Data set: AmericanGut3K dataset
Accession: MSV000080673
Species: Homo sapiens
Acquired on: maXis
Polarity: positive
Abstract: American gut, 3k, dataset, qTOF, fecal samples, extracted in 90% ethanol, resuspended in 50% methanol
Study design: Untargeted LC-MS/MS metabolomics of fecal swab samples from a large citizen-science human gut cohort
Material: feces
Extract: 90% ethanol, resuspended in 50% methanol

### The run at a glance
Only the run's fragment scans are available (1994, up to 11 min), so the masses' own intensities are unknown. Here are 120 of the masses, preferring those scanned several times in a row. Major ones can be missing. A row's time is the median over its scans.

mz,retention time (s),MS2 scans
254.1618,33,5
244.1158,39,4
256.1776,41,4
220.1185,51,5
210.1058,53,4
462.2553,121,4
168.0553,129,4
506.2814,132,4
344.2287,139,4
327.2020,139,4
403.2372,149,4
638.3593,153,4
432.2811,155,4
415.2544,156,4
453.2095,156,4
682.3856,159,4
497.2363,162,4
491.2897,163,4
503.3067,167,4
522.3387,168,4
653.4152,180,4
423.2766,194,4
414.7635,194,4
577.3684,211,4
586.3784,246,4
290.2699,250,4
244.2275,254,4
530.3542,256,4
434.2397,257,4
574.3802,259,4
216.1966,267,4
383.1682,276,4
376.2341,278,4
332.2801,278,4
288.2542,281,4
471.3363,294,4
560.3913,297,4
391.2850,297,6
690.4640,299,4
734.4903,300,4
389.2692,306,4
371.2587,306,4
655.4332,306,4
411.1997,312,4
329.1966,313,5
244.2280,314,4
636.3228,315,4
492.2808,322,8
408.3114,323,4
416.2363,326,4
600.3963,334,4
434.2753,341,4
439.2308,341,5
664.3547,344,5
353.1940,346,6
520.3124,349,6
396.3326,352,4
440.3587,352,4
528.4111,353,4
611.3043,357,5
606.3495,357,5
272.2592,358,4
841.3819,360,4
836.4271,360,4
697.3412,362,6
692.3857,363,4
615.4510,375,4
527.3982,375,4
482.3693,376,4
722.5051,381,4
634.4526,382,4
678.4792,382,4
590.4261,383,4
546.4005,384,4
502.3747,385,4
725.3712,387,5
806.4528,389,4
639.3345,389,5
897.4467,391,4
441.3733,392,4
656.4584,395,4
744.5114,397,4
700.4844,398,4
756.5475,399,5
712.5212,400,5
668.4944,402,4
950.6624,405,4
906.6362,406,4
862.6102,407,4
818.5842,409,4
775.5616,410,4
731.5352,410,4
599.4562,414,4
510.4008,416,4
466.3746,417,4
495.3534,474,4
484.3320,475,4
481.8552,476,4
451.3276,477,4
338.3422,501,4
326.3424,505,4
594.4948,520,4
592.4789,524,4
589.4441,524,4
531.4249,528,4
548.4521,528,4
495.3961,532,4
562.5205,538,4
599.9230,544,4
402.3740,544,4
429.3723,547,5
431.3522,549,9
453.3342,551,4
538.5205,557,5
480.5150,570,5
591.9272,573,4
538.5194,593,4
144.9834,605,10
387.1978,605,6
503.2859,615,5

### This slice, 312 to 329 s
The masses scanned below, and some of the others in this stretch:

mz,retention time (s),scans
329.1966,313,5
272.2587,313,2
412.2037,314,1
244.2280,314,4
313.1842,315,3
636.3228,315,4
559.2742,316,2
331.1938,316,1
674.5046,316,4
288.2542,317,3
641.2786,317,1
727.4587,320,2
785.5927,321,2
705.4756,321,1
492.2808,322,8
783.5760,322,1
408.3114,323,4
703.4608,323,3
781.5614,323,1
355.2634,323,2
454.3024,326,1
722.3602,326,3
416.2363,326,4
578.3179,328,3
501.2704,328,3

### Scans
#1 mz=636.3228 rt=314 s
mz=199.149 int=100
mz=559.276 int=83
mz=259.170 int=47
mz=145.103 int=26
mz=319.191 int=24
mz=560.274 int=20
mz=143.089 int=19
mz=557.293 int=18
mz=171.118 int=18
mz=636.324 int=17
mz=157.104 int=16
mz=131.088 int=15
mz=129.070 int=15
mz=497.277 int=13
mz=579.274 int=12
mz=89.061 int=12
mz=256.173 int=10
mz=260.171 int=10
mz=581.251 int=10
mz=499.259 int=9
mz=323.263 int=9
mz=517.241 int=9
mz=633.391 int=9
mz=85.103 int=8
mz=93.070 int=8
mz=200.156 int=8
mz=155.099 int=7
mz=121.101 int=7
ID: By mass alone: 129.070 C10H9+, 121.101 C9H13+, 93.070 C7H9+.

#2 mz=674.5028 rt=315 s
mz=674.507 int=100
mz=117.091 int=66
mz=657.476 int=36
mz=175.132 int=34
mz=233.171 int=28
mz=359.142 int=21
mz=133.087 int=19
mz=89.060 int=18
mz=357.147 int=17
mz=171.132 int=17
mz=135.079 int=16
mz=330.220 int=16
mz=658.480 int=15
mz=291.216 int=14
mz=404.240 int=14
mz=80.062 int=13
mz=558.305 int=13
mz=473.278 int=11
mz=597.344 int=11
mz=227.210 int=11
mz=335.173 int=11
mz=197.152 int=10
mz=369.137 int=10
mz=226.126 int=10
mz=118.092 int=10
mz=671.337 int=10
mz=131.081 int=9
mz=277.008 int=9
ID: The ion is C33H72NO12+. A better scan would help confirm this.

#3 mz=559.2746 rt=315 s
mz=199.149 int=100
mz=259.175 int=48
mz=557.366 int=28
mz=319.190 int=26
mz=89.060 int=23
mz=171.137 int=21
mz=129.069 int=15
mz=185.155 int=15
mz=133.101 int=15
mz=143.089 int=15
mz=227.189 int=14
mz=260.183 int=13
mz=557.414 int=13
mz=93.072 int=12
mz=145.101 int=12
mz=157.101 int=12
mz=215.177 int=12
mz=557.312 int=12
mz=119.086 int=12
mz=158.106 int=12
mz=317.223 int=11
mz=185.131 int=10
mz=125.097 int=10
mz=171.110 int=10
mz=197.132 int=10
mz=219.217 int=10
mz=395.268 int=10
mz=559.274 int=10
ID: By mass alone: 157.101 C12H13+, 145.101 C11H13+, 129.069 C10H9+, 125.097 C8H13O+, 119.086 C9H11+, 89.060 C4H9O2+. Often a marker: 89.060 (polyethylene glycol unit); isomers are possible.

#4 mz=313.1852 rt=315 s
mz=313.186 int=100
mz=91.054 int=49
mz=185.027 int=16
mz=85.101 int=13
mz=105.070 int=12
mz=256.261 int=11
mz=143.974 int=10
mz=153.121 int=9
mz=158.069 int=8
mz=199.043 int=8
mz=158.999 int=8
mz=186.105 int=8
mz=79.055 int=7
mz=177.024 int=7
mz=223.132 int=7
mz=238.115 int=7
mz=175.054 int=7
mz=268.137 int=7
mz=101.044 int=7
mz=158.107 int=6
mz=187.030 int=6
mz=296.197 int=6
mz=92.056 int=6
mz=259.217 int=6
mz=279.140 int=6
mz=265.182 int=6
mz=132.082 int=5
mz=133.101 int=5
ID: Mass differences fit CH4S to 265.182. By mass alone: 105.070 C8H9+, 91.054 C7H7+, 85.101 C6H13+. Often a marker: 91.054 (benzyl or tropylium); isomers are possible.

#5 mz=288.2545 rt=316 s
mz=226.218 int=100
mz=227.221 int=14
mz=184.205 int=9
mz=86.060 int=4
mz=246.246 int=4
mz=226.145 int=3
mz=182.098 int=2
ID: Tentative composition C16H34NO3+. A better scan would help confirm this.

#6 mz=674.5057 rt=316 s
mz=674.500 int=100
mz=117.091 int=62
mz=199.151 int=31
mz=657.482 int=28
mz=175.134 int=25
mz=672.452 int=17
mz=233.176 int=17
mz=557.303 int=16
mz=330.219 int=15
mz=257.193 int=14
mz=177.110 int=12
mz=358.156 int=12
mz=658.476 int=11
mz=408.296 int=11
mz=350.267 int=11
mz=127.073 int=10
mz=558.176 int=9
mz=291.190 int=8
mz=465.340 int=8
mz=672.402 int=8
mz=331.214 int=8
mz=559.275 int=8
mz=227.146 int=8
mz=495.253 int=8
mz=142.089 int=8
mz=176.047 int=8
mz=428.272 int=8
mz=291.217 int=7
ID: The ion is C33H72NO12+. A better scan would help confirm this.

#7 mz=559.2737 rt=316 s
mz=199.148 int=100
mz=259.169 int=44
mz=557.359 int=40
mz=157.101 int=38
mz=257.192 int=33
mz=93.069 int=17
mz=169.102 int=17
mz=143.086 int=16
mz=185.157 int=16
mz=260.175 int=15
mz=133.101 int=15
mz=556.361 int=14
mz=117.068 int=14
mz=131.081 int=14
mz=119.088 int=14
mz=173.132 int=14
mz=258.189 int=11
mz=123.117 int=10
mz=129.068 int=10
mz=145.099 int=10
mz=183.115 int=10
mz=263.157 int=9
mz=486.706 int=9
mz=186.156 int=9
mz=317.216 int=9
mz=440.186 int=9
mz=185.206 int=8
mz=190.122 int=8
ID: Tentative composition C27H43O12+. A better scan would help confirm this. Confidence 0.72.
Fragment ions: 93.069: C7H9+; 123.117: C9H15+; 157.101: C12H13+; 173.132: C13H17+; 199.148: C15H19+; 259.169: C17H23O2+

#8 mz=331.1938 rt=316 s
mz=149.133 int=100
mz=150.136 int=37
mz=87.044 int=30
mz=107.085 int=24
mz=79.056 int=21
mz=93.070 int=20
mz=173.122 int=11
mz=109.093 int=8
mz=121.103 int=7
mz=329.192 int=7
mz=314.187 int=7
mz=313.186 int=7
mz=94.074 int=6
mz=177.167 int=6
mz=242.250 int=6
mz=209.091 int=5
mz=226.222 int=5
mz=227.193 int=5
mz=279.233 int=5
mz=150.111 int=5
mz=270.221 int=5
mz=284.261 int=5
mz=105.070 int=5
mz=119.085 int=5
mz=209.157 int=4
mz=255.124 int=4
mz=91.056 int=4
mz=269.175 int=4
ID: By mass alone: 107.085 C8H11+, 93.070 C7H9+, 87.044 C4H7O2+.

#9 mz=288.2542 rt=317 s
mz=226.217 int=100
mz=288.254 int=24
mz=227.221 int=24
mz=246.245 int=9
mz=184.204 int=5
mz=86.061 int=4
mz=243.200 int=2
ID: Tentative composition C16H34NO3+. A better scan would help confirm this. Confidence 0.87.
Fragment ions: 226.217: C14H28NO+ (loss of C2H6O2); 288.254: C16H34NO3+ (precursor)

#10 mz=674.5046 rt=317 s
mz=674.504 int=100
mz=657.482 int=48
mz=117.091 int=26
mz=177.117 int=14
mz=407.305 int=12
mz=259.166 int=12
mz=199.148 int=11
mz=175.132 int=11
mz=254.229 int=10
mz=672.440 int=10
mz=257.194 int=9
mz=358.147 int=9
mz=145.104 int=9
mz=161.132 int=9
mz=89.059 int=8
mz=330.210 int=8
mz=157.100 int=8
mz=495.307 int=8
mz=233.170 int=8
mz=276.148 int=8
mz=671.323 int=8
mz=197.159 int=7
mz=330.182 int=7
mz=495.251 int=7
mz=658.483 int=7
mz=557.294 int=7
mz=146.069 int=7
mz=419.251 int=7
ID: The ion is C33H72NO12+. A better scan would help confirm this.

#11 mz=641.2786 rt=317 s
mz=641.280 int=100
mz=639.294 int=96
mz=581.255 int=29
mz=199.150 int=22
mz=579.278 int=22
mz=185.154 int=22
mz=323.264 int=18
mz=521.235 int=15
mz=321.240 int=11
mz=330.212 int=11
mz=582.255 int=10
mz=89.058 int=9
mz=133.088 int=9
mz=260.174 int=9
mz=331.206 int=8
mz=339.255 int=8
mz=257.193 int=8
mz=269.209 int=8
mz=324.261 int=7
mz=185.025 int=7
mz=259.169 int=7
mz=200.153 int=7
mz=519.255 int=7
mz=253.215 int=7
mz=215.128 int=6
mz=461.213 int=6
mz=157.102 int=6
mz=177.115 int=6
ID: Mass differences fit C2H4O2 to 581.255.

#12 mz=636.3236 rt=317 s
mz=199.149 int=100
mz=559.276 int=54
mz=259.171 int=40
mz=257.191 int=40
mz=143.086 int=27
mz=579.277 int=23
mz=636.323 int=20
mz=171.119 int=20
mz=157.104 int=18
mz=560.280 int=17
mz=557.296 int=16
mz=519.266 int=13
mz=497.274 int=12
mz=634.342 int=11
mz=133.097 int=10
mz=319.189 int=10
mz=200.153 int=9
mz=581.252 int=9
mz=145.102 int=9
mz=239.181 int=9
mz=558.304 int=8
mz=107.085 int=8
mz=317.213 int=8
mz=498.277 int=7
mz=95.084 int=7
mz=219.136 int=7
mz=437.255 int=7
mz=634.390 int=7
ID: By mass alone: 145.102 C11H13+, 143.086 C11H11+, 107.085 C8H11+.

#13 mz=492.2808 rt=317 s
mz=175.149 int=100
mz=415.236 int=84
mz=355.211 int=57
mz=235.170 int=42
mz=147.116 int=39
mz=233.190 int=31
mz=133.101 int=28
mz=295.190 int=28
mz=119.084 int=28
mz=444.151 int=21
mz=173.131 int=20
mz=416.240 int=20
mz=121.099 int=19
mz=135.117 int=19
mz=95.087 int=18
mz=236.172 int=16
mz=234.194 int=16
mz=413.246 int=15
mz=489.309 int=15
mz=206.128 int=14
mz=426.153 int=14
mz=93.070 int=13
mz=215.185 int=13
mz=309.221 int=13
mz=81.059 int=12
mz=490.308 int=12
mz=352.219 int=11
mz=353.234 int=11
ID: Tentative composition C23H42NO10+. A better scan would help confirm this.

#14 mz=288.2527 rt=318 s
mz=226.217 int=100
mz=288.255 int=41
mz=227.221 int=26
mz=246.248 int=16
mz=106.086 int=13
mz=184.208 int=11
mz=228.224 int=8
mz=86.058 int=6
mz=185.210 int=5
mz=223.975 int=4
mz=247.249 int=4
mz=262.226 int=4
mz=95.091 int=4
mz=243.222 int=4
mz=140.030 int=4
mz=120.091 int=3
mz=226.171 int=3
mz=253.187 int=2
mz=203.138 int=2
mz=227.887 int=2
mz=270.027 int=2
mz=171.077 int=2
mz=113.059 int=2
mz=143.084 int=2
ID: Tentative composition C16H34NO3+. A better scan would help confirm this. Confidence 0.89.
Fragment ions: 106.086: C4H12NO2+; 226.217: C14H28NO+ (loss of C2H6O2); 288.255: C16H34NO3+ (precursor)

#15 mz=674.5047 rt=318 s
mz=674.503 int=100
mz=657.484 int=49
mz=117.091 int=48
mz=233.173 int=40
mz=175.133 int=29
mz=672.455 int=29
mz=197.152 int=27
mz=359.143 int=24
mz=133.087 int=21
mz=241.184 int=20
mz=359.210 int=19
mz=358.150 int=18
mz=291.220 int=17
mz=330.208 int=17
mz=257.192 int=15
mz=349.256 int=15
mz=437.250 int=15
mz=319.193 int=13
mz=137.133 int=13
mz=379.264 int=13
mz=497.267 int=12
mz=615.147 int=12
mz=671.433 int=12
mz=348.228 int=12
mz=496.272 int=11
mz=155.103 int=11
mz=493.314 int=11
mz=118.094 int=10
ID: The ion is C33H72NO12+. A better scan would help confirm this.

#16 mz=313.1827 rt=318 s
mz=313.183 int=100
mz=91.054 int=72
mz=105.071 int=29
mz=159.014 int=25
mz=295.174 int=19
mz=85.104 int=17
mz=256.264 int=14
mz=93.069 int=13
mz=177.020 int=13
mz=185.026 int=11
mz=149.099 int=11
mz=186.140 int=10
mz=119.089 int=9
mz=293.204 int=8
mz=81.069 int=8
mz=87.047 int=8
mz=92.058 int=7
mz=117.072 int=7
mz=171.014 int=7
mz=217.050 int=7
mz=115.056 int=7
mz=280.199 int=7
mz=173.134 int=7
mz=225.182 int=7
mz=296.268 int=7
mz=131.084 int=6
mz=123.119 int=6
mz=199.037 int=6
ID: Tentative composition C17H29O3S+. Confidence 0.81.
Fragment ions: 81.069: C6H9+; 91.054: C7H7+; 115.056: C6H11S+; 119.089: C6H15S+; 149.099: C7H17OS+; 173.134: C10H21S+; 185.026: C8H9O3S+; 186.140: C14H18+•; 295.174: C17H27O2S+ (loss of H2O); 313.183: C17H29O3S+ (precursor)

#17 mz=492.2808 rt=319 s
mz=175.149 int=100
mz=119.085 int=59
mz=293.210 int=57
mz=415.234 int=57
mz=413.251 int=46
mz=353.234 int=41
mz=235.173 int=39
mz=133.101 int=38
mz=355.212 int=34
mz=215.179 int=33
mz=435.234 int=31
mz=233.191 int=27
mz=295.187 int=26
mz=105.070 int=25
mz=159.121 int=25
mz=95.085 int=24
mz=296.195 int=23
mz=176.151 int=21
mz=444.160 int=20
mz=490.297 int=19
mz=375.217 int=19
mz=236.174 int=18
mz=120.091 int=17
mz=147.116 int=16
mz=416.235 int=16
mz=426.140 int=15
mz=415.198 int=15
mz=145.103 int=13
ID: Tentative composition C30H36F2N3O+. Confidence 0.58.
Possible structures for C30H35F2N3O [M+H]+ (probability): CC(C=CC1=C(C)C(Cn2ccnc2)CCC1(C)C)=CC=CC(C)=CC(=O)Nc1cc(F)ccc1F 0.04; CC(C=CC1=C(C)C(Cn2ccnc2)CCC1(C)C)=CC=CC(C)=CC(=O)Nc1ccc(F)c(F)c1 0.04; CC(C=CC1=C(C)C(Cn2ccnc2)CCC1(C)C)=CC=CC(C)=CC(=O)Nc1cc(F)cc(F)c1 0.03; something else 0.89
Fragment ions: 95.085: C7H11+; 119.085: C9H11+; 147.116: C11H15+; 175.149: C10H20FO+; 296.195: C18H26F2O+•; 355.212: C23H27F2N+•; 415.198: C27H25F2N2+; 435.234: C28H31F2NO+•

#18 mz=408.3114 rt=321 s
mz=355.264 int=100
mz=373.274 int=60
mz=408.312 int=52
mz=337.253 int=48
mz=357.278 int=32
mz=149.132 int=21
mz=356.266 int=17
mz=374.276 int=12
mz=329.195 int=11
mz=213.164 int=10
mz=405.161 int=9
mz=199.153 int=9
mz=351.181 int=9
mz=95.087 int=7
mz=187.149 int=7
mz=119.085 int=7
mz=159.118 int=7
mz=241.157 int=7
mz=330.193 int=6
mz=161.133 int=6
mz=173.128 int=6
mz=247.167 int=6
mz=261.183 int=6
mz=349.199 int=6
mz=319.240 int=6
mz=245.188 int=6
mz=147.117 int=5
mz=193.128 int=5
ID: [M+NH4]+ of C24H38O4; a weak lead is 7alpha-hydroxy-3-oxo-5beta-cholan-24-oate, CC(CCC(=O)O)C1CCC2C3C(O)CC4CC(=O)CCC4(C)C3CCC12C or something close to it. Confidence 0.66.
Possible structures for C24H38O4 [M+NH4]+ (probability): 7alpha-hydroxy-3-oxo-5beta-cholan-24-oate, CC(CCC(=O)O)C1CCC2C3C(O)CC4CC(=O)CCC4(C)C3CCC12C 0.40; 12alpha-hydroxy-3-oxo-5beta-cholan-24-oate, CC(CCC(=O)O)C1CCC2C3CCC4CC(=O)CCC4(C)C3CC(O)C12C 0.24; 3beta-Hydroxy-11-oxo-5beta-cholan-24-oic Acid, CC(CCC(=O)O)C1CCC2C3CCC4CC(O)CCC4(C)C3C(=O)CC12C 0.06; CC(CCC(=O)O)C1CCC2C3CC(=O)C4CC(O)CCC4(C)C3CCC12C 0.05; something else 0.25
Fragment ions: 119.085: C9H11+; 147.117: C11H15+; 149.132: C11H17+; 161.133: C12H17+; 213.164: C16H21+; 261.183: C17H25O2+; 319.240: C24H31+; 337.253: C24H33O+; 355.264: C24H35O2+ (loss of 2 H2O + NH3); 373.274: C24H37O3+ (loss of H2O + NH3); 408.312: C24H42NO4+ (precursor)

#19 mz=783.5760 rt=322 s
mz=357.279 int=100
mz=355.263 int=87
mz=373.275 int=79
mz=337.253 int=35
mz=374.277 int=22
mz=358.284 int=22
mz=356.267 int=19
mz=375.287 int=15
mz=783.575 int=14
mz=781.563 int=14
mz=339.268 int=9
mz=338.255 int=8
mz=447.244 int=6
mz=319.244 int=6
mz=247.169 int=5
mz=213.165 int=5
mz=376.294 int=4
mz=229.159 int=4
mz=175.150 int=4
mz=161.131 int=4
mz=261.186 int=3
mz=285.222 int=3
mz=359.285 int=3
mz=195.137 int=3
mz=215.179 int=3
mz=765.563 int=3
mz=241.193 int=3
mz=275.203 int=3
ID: [M+H]+ of C48H78O8; a weak lead is CC(CCC(=O)O)C1CCC2C3C(O)CC4CC(OC(=O)CCC(C)C5CCC6C7C(O)CC8CC(O)CCC8(C)C7CC(O)C56C)CCC4(C)C3CCC12C or something close to it. Confidence 0.51.
Possible structures for C48H78O8 [M+H]+ (probability): CC(CCC(=O)O)C1CCC2C3C(O)CC4CC(OC(=O)CCC(C)C5CCC6C7C(O)CC8CC(O)CCC8(C)C7CC(O)C56C)CCC4(C)C3CCC12C 0.38; CC(CCC(=O)OC1CCC2(C)C(C1)CC(O)C1C2CC(O)C2(C)C(C(C)CCC(=O)O)CCC12)C1CCC2C3CCC4CC(O)CCC4(C)C3CC(O)C12C 0.10; CC(CCC(=O)OC1CCC2(C)C(C1)CC(O)C1C2CC(O)C2(C)C(C(C)CCC(=O)O)CCC12)C1CCC2C3C(O)CC4CC(O)CCC4(C)C3CCC12C 0.07; something else 0.45
Fragment ions: 229.159: C16H21O+; 247.169: C16H23O2+; 337.253: C24H33O+; 339.268: C24H35O+; 355.263: C24H35O2+; 357.279: C24H37O2+; 373.275: C24H37O3+; 375.287: C24H39O3+; 783.575: C48H79O8+ (precursor)

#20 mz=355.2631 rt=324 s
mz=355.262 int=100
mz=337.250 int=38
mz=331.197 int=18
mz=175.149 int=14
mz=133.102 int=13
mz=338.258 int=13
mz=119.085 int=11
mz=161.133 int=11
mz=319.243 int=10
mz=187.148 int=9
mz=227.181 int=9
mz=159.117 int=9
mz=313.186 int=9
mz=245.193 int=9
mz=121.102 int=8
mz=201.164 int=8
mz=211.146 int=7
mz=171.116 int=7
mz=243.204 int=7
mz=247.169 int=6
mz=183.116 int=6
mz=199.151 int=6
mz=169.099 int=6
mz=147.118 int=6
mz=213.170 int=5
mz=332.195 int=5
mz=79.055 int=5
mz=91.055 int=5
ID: Appears at about the same time as scan 18, and the two masses fit one molecule, C24H38O4, as [M+NH4]+ there and [M+H-2H2O]+ here. That would make the ion C24H35O2+.

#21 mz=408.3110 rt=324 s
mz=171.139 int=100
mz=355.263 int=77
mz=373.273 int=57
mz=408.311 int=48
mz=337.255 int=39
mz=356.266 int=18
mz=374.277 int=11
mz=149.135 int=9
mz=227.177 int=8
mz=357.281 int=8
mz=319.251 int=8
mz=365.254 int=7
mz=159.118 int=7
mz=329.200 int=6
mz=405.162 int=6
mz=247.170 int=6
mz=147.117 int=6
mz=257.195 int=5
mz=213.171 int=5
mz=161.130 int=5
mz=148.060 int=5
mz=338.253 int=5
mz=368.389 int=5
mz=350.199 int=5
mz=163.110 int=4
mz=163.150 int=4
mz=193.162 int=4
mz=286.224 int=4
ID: The ion is C24H42NO4+. A better scan would help confirm this.

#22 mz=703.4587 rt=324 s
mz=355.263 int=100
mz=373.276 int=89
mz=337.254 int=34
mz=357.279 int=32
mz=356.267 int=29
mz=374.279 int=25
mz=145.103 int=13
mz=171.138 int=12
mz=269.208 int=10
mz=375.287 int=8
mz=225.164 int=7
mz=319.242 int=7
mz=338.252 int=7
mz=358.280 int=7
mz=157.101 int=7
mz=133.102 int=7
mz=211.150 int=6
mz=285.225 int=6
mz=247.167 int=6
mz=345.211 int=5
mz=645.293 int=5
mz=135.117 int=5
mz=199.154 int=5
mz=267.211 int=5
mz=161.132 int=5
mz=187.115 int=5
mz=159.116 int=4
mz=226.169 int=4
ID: By mass alone: 171.138 C10H19O2+, 157.101 C12H13+.

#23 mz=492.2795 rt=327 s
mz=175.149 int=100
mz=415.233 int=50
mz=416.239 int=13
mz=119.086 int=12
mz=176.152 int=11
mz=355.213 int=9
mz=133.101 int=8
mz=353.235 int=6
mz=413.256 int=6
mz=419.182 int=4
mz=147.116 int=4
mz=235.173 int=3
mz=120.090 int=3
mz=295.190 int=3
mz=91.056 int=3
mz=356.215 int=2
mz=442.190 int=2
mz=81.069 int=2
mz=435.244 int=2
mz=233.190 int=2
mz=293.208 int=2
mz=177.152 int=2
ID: Likely formula C23H38O10 ([M+NH4]+, ion C23H42NO10+). Confidence 0.86.
Possible structures for C23H38O10 [M+NH4]+ (probability): (4,6,7,9-tetraacetyloxy-5-propyldecan-2-yl) acetate, CCCC(C(CC(C)OC(C)=O)OC(C)=O)C(OC(C)=O)C(CC(C)OC(C)=O)OC(C)=O 0.09; CCCC(CC(CC(CC(CC(C)OC(C)=O)OC(C)=O)OC(C)=O)OC(C)=O)OC(C)=O (in silico) 0.05; something else 0.86
Fragment ions: 175.149: C13H19+; 415.233: C21H35O8+ (loss of C2H7NO2)

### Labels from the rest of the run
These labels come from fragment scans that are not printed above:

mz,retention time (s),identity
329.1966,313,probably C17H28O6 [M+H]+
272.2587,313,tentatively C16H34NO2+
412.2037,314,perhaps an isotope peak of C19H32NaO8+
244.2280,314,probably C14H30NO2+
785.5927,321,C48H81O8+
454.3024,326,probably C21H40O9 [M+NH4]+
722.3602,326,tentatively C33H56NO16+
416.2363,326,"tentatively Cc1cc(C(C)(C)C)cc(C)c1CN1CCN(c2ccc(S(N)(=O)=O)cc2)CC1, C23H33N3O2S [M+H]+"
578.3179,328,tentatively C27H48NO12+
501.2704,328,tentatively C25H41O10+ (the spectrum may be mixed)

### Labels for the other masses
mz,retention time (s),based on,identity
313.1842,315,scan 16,tentatively C17H29O3S+
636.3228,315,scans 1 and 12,unknown
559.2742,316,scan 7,tentatively C27H43O12+
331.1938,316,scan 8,unknown
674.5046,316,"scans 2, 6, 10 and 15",probably C33H72NO12+
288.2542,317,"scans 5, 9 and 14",tentatively C16H34NO3+
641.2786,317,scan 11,unknown
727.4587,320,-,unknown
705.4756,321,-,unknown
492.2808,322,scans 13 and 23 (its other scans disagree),probably C23H38O10 [M+NH4]+
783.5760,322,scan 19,"tentatively CC(CCC(=O)O)C1CCC2C3C(O)CC4CC(OC(=O)CCC(C)C5CCC6C7C(O)CC8CC(O)CCC8(C)C7CC(O)C56C)CCC4(C)C3CCC12C or an isomer, C48H78O8 [M+H]+"
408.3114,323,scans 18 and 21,"tentatively 7alpha-hydroxy-3-oxo-5beta-cholan-24-oate or an isomer, C24H38O4 [M+NH4]+"
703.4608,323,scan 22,unknown
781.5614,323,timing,probably [2M+H]+ of the molecule that gives 408.3114 (tentatively 7alpha-hydroxy-3-oxo-5beta-cholan-24-oate or an isomer)
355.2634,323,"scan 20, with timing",probably [M+H-2H2O]+ of the molecule that gives 408.3114 (tentatively 7alpha-hydroxy-3-oxo-5beta-cholan-24-oate or an isomer)

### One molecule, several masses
- At 323 s, 3 masses probably come from one molecule, tentatively 7alpha-hydroxy-3-oxo-5beta-cholan-24-oate or an isomer (C24H38O4): 408.3114 [M+NH4]+, 355.2634 [M+H-2H2O]+ and 781.5614 [2M+H]+.